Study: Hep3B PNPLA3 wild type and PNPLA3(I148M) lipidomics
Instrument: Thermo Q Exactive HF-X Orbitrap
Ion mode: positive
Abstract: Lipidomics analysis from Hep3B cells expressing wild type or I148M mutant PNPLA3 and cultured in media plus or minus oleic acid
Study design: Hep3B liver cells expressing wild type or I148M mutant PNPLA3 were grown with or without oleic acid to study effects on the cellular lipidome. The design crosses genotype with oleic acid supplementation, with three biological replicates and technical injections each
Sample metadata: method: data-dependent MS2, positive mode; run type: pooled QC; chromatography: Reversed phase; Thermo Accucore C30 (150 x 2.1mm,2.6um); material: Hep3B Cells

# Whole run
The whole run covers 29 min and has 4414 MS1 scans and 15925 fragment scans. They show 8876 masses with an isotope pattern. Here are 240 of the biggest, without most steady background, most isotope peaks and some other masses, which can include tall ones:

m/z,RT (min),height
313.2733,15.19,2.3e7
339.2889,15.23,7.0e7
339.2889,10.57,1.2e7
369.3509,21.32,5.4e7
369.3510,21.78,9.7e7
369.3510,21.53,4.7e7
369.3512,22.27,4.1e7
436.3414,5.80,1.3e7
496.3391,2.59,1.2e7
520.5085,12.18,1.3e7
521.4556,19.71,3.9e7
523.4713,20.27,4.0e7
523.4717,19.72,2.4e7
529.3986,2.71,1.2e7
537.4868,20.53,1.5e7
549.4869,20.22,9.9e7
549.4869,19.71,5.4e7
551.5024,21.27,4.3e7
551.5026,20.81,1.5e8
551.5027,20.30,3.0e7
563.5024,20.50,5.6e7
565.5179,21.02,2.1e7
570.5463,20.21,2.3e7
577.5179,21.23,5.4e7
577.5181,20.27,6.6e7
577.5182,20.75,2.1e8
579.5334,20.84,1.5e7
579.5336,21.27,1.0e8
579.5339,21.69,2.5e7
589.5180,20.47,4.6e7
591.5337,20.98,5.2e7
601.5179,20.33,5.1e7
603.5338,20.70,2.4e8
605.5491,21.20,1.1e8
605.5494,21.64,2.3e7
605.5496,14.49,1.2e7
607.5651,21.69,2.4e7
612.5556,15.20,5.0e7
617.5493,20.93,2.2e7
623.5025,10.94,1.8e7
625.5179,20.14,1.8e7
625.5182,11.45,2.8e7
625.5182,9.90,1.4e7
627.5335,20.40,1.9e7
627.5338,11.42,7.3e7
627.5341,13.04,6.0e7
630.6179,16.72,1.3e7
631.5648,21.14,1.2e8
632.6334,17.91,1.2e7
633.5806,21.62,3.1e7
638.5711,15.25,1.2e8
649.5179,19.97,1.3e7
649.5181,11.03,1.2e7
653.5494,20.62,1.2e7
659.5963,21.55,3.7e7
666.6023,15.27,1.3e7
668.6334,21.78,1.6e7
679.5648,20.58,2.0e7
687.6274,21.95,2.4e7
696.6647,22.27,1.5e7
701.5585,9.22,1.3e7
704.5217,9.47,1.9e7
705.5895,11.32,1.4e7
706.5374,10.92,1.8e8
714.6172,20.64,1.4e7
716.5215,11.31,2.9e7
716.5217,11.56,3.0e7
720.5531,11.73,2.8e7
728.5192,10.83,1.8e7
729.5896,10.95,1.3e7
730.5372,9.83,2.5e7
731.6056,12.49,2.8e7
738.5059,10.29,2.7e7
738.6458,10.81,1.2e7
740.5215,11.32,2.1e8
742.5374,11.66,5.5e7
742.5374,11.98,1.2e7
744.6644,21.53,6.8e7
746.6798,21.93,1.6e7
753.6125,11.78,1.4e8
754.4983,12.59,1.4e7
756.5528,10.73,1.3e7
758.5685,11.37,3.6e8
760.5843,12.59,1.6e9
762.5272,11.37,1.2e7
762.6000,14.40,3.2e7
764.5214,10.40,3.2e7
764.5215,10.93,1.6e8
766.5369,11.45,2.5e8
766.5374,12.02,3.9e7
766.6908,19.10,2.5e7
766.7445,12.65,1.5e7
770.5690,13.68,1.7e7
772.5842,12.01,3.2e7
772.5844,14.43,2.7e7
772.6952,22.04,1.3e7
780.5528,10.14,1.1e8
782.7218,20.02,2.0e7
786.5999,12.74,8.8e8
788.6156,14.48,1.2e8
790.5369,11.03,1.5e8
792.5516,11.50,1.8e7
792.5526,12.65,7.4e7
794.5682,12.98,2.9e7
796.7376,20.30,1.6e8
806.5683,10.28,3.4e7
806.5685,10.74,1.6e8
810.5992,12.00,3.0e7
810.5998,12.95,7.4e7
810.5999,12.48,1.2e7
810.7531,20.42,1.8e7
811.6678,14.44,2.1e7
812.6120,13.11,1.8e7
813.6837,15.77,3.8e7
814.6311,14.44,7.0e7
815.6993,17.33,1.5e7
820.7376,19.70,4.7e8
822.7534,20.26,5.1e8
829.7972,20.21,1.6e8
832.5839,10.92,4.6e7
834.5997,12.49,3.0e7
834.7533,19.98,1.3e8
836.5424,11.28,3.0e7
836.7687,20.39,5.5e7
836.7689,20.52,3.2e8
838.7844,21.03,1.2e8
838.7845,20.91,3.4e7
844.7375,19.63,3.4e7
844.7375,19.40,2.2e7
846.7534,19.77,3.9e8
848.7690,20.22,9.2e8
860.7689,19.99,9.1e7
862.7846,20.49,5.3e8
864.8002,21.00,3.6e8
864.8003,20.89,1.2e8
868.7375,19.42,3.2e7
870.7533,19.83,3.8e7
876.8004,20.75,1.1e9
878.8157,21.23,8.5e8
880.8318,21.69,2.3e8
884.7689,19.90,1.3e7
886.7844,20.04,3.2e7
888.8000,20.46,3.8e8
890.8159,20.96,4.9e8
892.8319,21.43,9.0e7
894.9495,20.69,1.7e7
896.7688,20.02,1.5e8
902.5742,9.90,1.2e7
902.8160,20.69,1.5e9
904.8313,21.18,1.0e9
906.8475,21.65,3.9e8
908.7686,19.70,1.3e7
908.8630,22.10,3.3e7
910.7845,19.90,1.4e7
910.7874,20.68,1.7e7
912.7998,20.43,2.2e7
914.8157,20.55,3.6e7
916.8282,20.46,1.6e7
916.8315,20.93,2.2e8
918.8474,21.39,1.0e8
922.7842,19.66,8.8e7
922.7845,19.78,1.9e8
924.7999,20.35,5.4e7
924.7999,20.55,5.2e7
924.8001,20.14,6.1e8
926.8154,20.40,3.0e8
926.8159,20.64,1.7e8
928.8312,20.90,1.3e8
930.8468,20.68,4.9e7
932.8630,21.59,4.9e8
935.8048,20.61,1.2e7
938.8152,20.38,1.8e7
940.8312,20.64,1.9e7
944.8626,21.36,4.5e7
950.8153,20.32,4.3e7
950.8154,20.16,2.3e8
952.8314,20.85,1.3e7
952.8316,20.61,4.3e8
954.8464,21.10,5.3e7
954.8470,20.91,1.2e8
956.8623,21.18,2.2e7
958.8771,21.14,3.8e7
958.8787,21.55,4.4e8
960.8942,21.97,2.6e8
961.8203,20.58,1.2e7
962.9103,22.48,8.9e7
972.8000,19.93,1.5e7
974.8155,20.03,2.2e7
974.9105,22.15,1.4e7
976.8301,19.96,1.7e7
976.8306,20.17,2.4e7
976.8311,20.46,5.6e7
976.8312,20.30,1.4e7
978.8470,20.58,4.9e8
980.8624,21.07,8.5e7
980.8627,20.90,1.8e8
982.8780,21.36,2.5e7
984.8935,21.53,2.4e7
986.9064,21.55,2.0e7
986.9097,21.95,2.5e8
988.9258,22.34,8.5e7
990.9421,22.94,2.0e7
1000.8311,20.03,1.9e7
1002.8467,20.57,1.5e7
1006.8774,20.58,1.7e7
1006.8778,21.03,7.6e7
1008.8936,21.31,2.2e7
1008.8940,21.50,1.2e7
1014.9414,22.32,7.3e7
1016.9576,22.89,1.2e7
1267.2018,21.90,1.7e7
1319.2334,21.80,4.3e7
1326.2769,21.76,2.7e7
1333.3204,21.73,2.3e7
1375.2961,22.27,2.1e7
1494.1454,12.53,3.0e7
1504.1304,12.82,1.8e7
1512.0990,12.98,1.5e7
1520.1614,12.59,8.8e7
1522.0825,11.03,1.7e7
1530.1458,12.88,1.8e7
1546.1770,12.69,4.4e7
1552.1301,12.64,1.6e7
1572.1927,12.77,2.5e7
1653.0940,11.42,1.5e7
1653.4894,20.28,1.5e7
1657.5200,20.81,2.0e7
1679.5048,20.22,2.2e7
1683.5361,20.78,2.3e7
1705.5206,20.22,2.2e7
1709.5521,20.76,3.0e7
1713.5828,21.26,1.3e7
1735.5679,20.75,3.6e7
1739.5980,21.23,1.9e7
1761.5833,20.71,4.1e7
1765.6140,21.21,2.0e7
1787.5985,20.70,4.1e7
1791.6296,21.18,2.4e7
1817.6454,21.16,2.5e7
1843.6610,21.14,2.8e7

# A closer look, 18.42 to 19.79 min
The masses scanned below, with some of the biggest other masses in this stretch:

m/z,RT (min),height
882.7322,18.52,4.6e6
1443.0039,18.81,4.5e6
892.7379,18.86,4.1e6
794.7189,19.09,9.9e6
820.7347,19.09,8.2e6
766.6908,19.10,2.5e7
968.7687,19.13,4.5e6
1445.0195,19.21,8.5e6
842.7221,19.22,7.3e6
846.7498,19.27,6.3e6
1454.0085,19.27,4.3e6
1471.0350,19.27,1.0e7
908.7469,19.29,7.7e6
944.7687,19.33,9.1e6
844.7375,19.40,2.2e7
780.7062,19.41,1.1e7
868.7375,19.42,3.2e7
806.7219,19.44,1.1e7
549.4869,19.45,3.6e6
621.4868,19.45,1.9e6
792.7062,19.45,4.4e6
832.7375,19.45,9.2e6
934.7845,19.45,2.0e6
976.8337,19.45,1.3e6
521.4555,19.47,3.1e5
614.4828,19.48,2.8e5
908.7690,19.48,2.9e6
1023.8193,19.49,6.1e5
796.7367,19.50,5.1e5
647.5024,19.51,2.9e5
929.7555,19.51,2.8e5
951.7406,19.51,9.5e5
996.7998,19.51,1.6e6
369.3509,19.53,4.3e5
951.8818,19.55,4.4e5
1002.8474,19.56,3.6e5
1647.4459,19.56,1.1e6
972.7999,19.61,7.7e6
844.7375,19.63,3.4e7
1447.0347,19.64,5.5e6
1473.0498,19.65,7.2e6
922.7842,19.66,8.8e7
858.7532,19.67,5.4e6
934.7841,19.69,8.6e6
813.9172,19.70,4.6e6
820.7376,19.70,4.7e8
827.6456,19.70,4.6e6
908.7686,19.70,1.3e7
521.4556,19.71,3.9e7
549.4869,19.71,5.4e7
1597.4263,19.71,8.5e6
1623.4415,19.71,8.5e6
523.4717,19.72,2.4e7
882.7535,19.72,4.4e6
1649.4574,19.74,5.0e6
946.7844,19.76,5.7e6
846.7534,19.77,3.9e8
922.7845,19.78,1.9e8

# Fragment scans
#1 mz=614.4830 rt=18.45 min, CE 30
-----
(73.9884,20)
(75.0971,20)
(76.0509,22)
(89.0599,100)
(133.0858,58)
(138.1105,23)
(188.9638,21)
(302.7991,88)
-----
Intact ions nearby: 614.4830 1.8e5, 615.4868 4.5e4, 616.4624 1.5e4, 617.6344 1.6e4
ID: Ion formula probably C31H68NO10+.

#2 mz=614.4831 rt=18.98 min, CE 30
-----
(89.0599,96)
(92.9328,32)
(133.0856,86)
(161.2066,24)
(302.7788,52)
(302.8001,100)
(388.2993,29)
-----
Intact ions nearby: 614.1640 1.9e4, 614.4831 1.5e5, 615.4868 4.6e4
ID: Ion formula probably C31H68NO10+.

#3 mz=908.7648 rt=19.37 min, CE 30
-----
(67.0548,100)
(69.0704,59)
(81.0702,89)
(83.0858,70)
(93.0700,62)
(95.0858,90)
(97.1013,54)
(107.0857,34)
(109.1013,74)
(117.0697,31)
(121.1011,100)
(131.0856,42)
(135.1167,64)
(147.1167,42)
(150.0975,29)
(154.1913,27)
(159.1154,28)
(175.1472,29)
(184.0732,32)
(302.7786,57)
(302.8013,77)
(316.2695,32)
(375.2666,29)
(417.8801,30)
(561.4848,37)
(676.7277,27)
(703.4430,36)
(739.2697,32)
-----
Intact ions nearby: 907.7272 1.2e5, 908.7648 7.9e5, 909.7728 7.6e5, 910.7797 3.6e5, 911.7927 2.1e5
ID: Not annotated.

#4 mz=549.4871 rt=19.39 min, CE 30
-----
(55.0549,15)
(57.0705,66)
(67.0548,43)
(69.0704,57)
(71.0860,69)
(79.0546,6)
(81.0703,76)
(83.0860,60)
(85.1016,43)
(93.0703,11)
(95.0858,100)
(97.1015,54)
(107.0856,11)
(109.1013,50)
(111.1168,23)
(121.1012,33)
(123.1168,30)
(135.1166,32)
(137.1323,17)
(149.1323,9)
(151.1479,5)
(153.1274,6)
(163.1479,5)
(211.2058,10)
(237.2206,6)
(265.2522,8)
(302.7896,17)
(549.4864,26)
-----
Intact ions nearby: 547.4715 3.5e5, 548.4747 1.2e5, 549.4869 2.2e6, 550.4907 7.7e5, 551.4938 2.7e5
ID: Composition C35H65O4+; not identified further. (p = 1.00). Class: Glycerolipids.
Annotated peaks:
m/z 549.4864 C35H65O4+ (precursor)
m/z 211.2058 C14H27O+
m/z 163.1479 C12H19+
m/z 153.1274 C10H17O+
m/z 151.1479 C11H19+
m/z 149.1323 C11H17+
m/z 137.1323 C10H17+
m/z 135.1166 C10H15+
m/z 123.1168 C9H15+
m/z 121.1012 C9H13+
m/z 111.1168 C8H15+
m/z 109.1013 C8H13+
m/z 107.0856 C8H11+
m/z 97.1015 C7H13+
m/z 95.0858 C7H11+
m/z 93.0703 C7H9+
m/z 85.1016 C6H13+
m/z 83.0860 C6H11+
m/z 81.0703 C6H9+
m/z 79.0546 C6H7+
m/z 71.0860 C5H11+
m/z 69.0704 C5H9+
m/z 67.0548 C5H7+
m/z 57.0705 C4H9+
m/z 55.0549 C4H7+

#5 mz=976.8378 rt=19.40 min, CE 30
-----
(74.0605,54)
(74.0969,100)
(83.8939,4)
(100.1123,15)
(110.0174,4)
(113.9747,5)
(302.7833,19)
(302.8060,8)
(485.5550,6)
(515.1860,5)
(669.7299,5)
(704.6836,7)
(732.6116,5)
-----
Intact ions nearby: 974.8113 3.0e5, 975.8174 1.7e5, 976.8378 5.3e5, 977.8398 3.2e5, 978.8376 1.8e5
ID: Unknown.

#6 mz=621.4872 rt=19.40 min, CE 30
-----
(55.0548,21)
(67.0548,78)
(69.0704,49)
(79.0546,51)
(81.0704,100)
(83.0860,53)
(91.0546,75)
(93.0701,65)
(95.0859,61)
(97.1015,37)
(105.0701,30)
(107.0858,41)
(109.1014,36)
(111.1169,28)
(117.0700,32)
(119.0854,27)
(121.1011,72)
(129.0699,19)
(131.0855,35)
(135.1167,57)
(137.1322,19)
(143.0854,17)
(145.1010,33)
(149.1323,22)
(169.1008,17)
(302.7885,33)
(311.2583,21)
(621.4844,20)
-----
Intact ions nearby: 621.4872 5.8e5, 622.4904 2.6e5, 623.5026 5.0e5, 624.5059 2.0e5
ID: Ion C41H65O4+, likely [M+H-H2O]+ of C41H66O5; structure open. (p = 0.90). Class: Glycerolipids.
Annotated peaks:
m/z 621.4844 C41H65O4+ (precursor)
m/z 311.2583 C19H35O3+
m/z 169.1008 C13H13+
m/z 149.1323 C11H17+
m/z 145.1010 C11H13+
m/z 143.0854 C11H11+
m/z 137.1322 C10H17+
m/z 135.1167 C10H15+
m/z 131.0855 C10H11+
m/z 129.0699 C10H9+
m/z 121.1011 C9H13+
m/z 119.0854 C9H11+
m/z 117.0700 C9H9+
m/z 111.1169 C8H15+
m/z 109.1014 C8H13+
m/z 107.0858 C8H11+
m/z 105.0701 C8H9+
m/z 97.1015 C7H13+
m/z 95.0859 C7H11+
m/z 93.0701 C7H9+
m/z 91.0546 C7H7+
m/z 83.0860 C6H11+
m/z 81.0704 C6H9+
m/z 79.0546 C6H7+
m/z 69.0704 C5H9+
m/z 67.0548 C5H7+
m/z 55.0548 C4H7+

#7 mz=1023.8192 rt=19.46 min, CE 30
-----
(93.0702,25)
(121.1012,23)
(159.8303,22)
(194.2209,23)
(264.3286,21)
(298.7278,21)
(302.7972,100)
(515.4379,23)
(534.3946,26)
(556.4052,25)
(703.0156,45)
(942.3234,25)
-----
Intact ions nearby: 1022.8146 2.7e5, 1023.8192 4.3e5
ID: Unassigned.

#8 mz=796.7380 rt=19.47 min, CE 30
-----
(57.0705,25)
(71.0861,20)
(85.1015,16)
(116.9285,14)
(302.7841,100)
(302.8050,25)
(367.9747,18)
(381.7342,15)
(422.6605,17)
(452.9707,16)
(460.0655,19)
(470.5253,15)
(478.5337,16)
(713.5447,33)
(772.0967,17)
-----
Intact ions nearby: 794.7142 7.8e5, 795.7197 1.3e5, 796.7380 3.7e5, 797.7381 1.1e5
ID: Ion formula probably C49H98NO6+. Much of the strong signal is not assigned to this ion.

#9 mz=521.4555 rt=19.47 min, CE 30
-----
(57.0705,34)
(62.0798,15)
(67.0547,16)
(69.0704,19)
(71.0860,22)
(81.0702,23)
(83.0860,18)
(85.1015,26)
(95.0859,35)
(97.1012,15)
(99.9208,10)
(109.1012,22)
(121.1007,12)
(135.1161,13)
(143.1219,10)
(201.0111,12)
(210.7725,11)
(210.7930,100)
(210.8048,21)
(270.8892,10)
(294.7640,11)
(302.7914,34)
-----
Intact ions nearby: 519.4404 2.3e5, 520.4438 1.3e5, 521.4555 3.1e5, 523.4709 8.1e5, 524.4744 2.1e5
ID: Not annotated.

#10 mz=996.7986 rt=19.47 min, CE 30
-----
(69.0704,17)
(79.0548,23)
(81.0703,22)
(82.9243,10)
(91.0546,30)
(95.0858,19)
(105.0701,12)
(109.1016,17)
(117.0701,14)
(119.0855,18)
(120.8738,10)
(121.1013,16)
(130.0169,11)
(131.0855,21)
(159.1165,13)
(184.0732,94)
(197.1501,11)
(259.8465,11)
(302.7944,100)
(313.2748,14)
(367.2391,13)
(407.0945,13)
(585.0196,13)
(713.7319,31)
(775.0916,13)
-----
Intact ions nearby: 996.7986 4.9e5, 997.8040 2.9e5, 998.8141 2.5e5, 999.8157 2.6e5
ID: Unknown.

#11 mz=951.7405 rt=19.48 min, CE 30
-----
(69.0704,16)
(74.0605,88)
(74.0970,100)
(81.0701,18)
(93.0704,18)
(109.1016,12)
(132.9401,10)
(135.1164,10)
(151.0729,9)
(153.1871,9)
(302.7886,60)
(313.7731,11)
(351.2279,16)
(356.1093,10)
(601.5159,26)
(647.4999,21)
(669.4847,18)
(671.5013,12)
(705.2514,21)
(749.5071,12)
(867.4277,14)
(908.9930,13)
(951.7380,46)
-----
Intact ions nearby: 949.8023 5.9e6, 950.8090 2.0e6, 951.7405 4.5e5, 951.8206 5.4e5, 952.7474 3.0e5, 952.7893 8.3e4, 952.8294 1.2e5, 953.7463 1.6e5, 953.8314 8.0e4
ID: Not annotated. The spectrum may be mixed.

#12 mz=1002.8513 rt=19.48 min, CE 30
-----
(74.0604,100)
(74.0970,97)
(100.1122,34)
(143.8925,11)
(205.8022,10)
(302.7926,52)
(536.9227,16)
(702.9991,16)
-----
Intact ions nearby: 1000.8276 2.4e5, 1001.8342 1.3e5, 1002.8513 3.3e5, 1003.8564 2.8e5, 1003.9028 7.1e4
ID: Not annotated.

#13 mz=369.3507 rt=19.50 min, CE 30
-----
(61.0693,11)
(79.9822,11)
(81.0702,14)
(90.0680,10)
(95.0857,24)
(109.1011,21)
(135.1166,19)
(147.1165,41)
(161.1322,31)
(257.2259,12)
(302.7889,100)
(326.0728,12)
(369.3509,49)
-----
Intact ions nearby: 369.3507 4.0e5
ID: No confident match or formula.

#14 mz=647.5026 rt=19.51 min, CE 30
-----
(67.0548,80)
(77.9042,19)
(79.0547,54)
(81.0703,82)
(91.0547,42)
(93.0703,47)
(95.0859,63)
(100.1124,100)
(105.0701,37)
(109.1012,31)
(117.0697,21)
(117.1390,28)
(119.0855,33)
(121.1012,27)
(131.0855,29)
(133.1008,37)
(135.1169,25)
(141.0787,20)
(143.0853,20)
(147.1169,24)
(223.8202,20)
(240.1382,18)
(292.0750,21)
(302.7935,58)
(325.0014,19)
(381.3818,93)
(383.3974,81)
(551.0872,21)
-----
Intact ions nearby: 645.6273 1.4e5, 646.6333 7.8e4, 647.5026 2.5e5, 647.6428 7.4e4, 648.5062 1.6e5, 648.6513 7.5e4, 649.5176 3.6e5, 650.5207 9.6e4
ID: Not annotated.

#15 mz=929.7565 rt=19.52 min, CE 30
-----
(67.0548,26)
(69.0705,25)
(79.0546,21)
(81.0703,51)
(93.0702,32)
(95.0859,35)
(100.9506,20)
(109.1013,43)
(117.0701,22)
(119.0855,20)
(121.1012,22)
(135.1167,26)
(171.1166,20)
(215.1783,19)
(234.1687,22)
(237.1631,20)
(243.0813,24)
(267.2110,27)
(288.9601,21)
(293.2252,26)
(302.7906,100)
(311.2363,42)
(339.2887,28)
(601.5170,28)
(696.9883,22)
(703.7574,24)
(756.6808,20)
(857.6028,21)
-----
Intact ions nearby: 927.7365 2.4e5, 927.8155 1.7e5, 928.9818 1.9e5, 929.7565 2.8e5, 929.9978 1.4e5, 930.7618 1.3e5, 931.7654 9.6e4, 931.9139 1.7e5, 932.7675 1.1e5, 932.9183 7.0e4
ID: Ion formula probably C59H102NaO6+. Another ion of the same compound would help confirm this. (p = 0.77).
Annotated peaks:
m/z 756.6808 C53H88O2+•
m/z 601.5170 C37H70NaO4+
m/z 339.2887 C19H40NaO3+
m/z 267.2110 C20H27+
m/z 243.0813 C18H11O+
m/z 171.1166 C13H15+
m/z 135.1167 C10H15+
m/z 121.1012 C9H13+
m/z 119.0855 C9H11+
m/z 117.0701 C9H9+
m/z 109.1013 C8H13+
m/z 95.0859 C7H11+
m/z 93.0702 C7H9+
m/z 81.0703 C6H9+
m/z 79.0546 C6H7+
m/z 69.0705 C5H9+
m/z 67.0548 C5H7+

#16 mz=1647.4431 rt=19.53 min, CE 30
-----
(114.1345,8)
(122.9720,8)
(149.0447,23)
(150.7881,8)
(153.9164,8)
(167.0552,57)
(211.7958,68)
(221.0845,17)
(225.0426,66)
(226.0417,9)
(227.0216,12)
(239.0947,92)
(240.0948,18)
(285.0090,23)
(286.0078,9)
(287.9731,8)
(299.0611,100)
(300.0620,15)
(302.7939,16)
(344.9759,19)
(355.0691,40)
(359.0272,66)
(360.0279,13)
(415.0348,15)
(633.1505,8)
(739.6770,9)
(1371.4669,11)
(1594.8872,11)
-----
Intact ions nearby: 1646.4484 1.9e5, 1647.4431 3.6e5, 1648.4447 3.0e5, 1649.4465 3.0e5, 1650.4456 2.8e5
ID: Reads as siloxane background ion. (p = 0.95)

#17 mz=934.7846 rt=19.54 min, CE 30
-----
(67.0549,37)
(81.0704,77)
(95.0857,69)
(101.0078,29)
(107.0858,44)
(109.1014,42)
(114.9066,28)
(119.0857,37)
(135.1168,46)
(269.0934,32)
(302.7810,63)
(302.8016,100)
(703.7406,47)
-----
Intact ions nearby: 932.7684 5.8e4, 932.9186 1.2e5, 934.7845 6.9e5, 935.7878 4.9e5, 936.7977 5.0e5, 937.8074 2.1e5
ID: Ion formula probably C60H104NO6+. (p = 0.76).
Annotated peaks:
m/z 135.1168 C10H15+
m/z 119.0857 C9H11+
m/z 109.1014 C8H13+
m/z 107.0858 C8H11+
m/z 95.0857 C7H11+
m/z 81.0704 C6H9+
m/z 67.0549 C5H7+

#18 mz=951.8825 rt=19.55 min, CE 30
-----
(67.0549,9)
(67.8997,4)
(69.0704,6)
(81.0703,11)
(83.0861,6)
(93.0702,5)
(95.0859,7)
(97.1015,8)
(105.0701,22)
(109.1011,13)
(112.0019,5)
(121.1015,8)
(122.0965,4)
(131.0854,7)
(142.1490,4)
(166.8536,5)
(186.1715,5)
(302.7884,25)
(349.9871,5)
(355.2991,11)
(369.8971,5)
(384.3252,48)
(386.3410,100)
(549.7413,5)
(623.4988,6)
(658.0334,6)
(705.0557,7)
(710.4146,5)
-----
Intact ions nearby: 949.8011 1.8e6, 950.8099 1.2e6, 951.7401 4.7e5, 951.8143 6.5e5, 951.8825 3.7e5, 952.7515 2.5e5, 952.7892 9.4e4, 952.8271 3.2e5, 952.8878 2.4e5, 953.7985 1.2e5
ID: No annotation. The spectrum may be mixed.

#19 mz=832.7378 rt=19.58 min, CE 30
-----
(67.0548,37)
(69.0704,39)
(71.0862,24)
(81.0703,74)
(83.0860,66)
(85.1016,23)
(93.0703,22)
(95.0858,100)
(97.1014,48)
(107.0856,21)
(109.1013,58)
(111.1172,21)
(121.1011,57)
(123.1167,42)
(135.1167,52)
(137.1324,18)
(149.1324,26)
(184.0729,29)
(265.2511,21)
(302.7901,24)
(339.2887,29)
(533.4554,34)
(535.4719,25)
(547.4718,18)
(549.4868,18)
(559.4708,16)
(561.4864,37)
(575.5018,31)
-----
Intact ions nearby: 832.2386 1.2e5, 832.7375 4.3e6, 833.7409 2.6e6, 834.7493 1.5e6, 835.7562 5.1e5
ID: triacylglycerol; TG 49:3; C52H94O6; [M+NH4]+.
Annotated peaks:
m/z 547.4718 C35H63O4+
m/z 535.4719 C34H63O4+
m/z 149.1324 C11H17+
m/z 137.1324 C10H17+
m/z 135.1167 C10H15+
m/z 123.1167 C9H15+
m/z 121.1011 C9H13+
m/z 111.1172 C8H15+
m/z 109.1013 C8H13+
m/z 107.0856 C8H11+
m/z 97.1014 C7H13+
m/z 95.0858 C7H11+
m/z 93.0703 C7H9+
m/z 85.1016 C6H13+
m/z 83.0860 C6H11+
m/z 81.0703 C6H9+
m/z 71.0862 C5H11+
m/z 69.0704 C5H9+
m/z 67.0548 C5H7+

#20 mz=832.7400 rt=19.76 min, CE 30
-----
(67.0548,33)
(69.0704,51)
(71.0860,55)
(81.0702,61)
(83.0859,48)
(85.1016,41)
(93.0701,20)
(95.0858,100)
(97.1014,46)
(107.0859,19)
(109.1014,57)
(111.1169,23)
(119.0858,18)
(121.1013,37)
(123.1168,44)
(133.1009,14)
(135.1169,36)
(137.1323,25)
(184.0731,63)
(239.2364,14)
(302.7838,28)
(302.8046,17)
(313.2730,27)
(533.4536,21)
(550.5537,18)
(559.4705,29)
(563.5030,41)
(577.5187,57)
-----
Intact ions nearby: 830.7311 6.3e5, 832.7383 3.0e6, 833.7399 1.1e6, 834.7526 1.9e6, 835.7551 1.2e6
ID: [M+NH4]+ of TG 49:3, C52H94O6 (rule-based lipid annotation).
Annotated peaks:
m/z 577.5187 C37H69O4+
m/z 563.5030 C36H67O4+
m/z 137.1323 C10H17+
m/z 135.1169 C10H15+
m/z 133.1009 C10H13+
m/z 123.1168 C9H15+
m/z 121.1013 C9H13+
m/z 119.0858 C9H11+
m/z 111.1169 C8H15+
m/z 109.1014 C8H13+
m/z 107.0859 C8H11+
m/z 97.1014 C7H13+
m/z 95.0858 C7H11+
m/z 93.0701 C7H9+
m/z 85.1016 C6H13+
m/z 83.0859 C6H11+
m/z 81.0702 C6H9+
m/z 71.0860 C5H11+
m/z 69.0704 C5H9+
m/z 67.0548 C5H7+

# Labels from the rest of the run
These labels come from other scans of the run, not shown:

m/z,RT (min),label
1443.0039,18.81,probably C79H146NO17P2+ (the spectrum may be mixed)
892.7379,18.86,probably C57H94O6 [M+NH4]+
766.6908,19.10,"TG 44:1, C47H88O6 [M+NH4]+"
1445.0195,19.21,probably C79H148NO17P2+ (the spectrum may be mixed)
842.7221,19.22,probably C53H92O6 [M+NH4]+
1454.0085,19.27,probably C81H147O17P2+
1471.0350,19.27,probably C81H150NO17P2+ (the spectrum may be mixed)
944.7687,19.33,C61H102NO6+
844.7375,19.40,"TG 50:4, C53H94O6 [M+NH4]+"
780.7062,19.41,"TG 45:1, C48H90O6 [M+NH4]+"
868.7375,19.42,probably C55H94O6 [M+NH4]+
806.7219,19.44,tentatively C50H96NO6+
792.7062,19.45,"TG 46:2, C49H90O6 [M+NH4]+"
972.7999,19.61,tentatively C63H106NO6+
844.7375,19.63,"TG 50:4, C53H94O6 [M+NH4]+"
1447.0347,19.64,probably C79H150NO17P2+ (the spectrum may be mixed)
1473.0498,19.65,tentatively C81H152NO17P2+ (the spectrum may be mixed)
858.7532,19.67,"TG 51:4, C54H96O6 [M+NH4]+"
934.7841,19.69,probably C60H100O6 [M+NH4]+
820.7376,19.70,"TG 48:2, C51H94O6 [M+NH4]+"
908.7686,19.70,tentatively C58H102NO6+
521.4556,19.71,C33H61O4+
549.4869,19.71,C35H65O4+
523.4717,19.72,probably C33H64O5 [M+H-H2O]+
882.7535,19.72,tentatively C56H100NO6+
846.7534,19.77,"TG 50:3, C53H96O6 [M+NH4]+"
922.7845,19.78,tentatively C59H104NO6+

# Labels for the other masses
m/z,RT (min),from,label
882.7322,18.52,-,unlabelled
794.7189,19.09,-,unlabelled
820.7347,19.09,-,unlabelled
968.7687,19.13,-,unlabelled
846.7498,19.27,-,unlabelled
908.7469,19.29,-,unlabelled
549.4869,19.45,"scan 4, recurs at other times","C35H65O4+ (perhaps background, or a peak's tail)"
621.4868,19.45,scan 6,probably C41H66O5 [M+H-H2O]+
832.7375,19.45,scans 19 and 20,"TG 49:3, C52H94O6 [M+NH4]+"
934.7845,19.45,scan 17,tentatively C60H104NO6+
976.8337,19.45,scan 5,unlabelled
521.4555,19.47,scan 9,unlabelled
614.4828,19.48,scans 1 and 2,tentatively C31H68NO10+
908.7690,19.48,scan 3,unlabelled
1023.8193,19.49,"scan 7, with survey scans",probably an isotope peak of 1022.8148
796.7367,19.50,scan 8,tentatively C49H98NO6+ (the spectrum may be mixed)
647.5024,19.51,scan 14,unlabelled
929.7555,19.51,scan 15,tentatively C59H102NaO6+
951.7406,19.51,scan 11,unlabelled
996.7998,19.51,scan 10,unlabelled
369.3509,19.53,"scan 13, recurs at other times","unlabelled (perhaps background, or a peak's tail)"
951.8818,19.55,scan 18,unlabelled
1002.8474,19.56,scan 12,unlabelled
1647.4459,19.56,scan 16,probably a siloxane background ion
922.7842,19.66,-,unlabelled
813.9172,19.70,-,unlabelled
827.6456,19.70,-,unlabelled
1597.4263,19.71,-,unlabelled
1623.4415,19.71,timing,probably [2M+NH4]+ of the molecule that gives 820.7376 (TG 48:2)
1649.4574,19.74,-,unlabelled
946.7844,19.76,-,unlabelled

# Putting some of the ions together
- At 19.70 min, 2 masses probably come from one molecule, TG 48:2 (C51H94O6): 820.7376 [M+NH4]+ and 1623.4415 [2M+NH4]+.